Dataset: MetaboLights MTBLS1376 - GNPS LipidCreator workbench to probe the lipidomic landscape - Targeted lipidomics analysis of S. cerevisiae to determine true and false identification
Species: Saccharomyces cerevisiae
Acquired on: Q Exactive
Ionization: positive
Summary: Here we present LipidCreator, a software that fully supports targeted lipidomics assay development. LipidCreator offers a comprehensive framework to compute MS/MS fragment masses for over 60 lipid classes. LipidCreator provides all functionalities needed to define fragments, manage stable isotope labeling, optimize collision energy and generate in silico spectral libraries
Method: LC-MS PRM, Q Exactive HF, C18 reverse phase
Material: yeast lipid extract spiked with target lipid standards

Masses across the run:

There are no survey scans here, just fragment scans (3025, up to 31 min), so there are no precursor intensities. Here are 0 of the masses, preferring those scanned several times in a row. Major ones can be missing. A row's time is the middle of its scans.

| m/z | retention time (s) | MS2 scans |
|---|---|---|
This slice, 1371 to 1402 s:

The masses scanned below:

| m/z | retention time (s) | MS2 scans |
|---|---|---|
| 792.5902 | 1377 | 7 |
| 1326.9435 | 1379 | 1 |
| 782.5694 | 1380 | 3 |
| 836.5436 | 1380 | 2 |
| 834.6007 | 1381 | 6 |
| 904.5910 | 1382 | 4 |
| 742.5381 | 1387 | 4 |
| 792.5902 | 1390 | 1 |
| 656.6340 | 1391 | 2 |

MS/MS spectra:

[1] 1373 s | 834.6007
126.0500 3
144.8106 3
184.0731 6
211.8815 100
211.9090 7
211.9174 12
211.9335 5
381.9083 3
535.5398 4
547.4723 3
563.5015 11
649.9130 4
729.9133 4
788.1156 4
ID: Ion formula probably C48H85NO8P+. Some main peaks are unassigned, so the spectrum may be mixed.

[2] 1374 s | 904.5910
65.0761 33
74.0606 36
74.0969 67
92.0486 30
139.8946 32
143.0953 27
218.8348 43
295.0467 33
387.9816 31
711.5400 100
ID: Ion formula probably C47H87NO13P+.

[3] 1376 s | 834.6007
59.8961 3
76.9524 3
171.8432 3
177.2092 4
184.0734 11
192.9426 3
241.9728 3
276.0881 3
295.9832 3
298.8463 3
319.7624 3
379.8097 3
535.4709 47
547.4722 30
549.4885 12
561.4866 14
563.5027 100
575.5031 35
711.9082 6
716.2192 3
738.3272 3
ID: Ion formula probably C48H85NO8P+. Estimated probability 0.59.
Fragment ions: 547.4722 C35H63O4+; 549.4885 C35H65O4+; 561.4866 C36H65O4+; 563.5027 C36H67O4+; 575.5031 C37H67O4+

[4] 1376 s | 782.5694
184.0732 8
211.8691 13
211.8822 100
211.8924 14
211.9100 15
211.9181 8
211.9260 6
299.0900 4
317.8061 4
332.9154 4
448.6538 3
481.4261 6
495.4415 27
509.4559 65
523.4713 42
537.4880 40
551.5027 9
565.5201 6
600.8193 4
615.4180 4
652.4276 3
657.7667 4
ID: Ion formula probably C44H81NO8P+. Estimated probability 0.74.
Fragment ions: 299.0900 C10H20O8P+; 481.4261 C30H57O4+; 495.4415 C31H59O4+; 509.4559 C32H61O4+; 523.4713 C33H63O4+; 537.4880 C34H65O4+; 551.5027 C35H67O4+; 565.5201 C36H69O4+

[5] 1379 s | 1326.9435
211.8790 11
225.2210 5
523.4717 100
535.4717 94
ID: Ion formula probably C70H138NO17P2+. Some main peaks are unassigned, so the spectrum may be mixed.

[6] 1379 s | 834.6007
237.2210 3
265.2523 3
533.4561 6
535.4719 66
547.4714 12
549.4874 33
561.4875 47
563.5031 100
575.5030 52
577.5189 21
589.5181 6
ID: Ion formula probably C48H85NO8P+. Estimated probability 0.59.
Fragment ions: 533.4561 C34H61O4+; 535.4719 C34H63O4+; 547.4714 C35H63O4+; 549.4874 C35H65O4+; 561.4875 C36H65O4+; 563.5031 C36H67O4+; 575.5030 C37H67O4+; 577.5189 C37H69O4+; 589.5181 C38H69O4+

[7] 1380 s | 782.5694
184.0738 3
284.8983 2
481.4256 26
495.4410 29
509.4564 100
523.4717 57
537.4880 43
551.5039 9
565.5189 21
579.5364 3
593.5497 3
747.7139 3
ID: Ion formula probably C44H81NO8P+. A better scan would help confirm this. Estimated probability 0.73.
Fragment ions: 481.4256 C30H57O4+; 495.4410 C31H59O4+; 509.4564 C32H61O4+; 523.4717 C33H63O4+; 537.4880 C34H65O4+; 551.5039 C35H67O4+; 565.5189 C36H69O4+

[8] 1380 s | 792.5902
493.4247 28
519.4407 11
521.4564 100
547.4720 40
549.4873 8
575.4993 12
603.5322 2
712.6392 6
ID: A weak lead: PC 38:4, C46H84NO8P, [M+H-H2O]+. Another ion of the same compound would help confirm this. Estimated probability 0.52.
Fragment ions: 493.4247 C31H57O4+; 519.4407 C33H59O4+; 521.4564 C33H61O4+; 547.4720 C35H63O4+; 549.4873 C35H65O4+

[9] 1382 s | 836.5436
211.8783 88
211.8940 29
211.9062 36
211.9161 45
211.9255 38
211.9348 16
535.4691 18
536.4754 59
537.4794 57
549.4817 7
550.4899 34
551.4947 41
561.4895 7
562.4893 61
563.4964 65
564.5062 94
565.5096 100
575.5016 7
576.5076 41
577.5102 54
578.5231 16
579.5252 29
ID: Ion formula probably C46H79NO10P+. The call may need more than this one scan.

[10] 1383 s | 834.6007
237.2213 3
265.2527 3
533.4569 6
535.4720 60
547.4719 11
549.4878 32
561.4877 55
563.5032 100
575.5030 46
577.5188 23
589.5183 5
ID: Ion formula probably C48H85NO8P+. Estimated probability 0.59.
Fragment ions: 533.4569 C34H61O4+; 535.4720 C34H63O4+; 547.4719 C35H63O4+; 549.4878 C35H65O4+; 561.4877 C36H65O4+; 563.5032 C36H67O4+; 575.5030 C37H67O4+; 577.5188 C37H69O4+; 589.5183 C38H69O4+

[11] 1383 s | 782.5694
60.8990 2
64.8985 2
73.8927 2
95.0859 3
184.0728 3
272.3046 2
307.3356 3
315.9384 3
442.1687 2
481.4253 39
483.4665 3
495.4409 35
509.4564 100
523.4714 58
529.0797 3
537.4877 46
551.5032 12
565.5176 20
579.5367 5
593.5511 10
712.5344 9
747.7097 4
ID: Ion formula probably C44H81NO8P+. A better scan would help confirm this. Estimated probability 0.73.
Fragment ions: 481.4253 C30H57O4+; 495.4409 C31H59O4+; 509.4564 C32H61O4+; 523.4714 C33H63O4+; 537.4877 C34H65O4+; 551.5032 C35H67O4+; 579.5367 C37H71O4+; 593.5511 C38H73O4+

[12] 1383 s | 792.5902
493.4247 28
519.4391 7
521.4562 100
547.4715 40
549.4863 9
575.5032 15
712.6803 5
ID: Ion formula probably C46H83NO7P+. Another ion of the same compound would help confirm this. Estimated probability 0.78.
Fragment ions: 493.4247 C31H57O4+; 521.4562 C33H61O4+; 547.4715 C35H63O4+; 575.5032 C37H67O4+

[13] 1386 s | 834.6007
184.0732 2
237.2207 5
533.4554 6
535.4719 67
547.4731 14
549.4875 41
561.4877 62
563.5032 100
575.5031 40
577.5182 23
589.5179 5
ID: Ion formula probably C48H85NO8P+. Estimated probability 0.59.
Fragment ions: 237.2207 C16H29O+; 533.4554 C34H61O4+; 535.4719 C34H63O4+; 547.4731 C35H63O4+; 549.4875 C35H65O4+; 561.4877 C36H65O4+; 563.5032 C36H67O4+; 575.5031 C37H67O4+; 577.5182 C37H69O4+; 589.5179 C38H69O4+

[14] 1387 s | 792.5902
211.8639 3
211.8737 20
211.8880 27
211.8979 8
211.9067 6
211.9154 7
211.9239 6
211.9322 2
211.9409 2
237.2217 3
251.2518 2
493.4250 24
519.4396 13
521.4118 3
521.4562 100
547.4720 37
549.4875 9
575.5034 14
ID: Ion formula probably C46H83NO7P+. Another ion of the same compound would help confirm this. Estimated probability 0.59.
Fragment ions: 493.4250 C31H57O4+; 521.4562 C33H61O4+; 547.4720 C35H63O4+; 549.4875 C35H65O4+; 575.5034 C37H67O4+

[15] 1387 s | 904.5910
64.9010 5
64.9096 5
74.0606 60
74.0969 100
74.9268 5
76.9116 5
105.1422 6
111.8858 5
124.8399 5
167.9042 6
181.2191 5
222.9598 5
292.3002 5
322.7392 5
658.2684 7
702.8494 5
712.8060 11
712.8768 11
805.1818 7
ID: Fragments with one fitting formula: 74.0969 C4H12N+, 74.0606 C3H8NO+. No confident formula. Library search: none.

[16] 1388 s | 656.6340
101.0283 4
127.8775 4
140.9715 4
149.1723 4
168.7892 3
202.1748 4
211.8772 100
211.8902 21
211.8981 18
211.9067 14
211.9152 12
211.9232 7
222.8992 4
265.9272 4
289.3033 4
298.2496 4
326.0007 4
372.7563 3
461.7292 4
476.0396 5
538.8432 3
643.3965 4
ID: Likely inorganic or metal-containing ion. Estimated probability 0.80.

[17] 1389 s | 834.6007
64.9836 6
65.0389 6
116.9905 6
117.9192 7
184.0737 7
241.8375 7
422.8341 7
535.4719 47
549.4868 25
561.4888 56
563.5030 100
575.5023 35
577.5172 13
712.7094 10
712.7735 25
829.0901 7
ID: Ion formula probably C48H85NO8P+. Estimated probability 0.59.
Fragment ions: 65.0389 C5H5+; 535.4719 C34H63O4+; 549.4868 C35H65O4+; 561.4888 C36H65O4+; 563.5030 C36H67O4+; 575.5023 C37H67O4+

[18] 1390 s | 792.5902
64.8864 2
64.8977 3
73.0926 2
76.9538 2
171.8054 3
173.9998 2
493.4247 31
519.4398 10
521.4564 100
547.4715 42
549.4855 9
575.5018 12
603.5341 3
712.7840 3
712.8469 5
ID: Ion formula probably C46H83NO7P+. Another ion of the same compound would help confirm this. Estimated probability 0.73.
Fragment ions: 493.4247 C31H57O4+; 519.4398 C33H59O4+; 521.4564 C33H61O4+; 547.4715 C35H63O4+

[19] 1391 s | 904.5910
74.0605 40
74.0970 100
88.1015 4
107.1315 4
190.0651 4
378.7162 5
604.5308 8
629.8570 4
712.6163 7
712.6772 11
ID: Fragments with one fitting formula: 74.0970 C4H12N+, 74.0605 C3H8NO+. No confident formula. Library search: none.

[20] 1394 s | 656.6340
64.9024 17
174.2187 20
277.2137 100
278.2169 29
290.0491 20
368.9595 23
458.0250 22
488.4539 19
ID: Likely inorganic or metal-containing ion. A better scan would help confirm this. Estimated probability 0.78.

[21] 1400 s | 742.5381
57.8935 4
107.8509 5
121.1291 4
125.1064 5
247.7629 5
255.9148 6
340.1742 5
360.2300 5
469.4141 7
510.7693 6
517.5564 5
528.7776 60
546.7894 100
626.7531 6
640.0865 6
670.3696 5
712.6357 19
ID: Ion formula probably C41H77NO8P+. A better scan would help confirm this. Some main peaks are unassigned, so the spectrum may be mixed.

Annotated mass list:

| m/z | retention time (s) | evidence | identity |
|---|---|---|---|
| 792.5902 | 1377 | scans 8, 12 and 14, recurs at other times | tentatively PC 38:4, C46H84NO8P [M+H-H2O]+ (perhaps background, or a peak's tail) |
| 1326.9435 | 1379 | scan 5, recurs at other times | tentatively C70H138NO17P2+ (the spectrum may be mixed) (perhaps background, or a peak's tail) |
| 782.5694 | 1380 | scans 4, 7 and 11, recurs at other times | tentatively C44H81NO8P+ (perhaps background, or a peak's tail) |
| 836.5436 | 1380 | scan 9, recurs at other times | tentatively C46H79NO10P+ (perhaps background, or a peak's tail) |
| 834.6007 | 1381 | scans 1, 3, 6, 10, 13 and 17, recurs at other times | tentatively C48H85NO8P+ (the spectrum may be mixed) (perhaps background, or a peak's tail) |
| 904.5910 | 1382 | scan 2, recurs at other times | tentatively C47H87NO13P+ (perhaps background, or a peak's tail) |
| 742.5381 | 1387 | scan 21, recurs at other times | tentatively C41H77NO8P+ (the spectrum may be mixed) (perhaps background, or a peak's tail) |
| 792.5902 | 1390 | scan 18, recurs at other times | tentatively C46H83NO7P+ (perhaps background, or a peak's tail) |
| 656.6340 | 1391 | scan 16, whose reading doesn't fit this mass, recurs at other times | unlabelled (perhaps background, or a peak's tail) |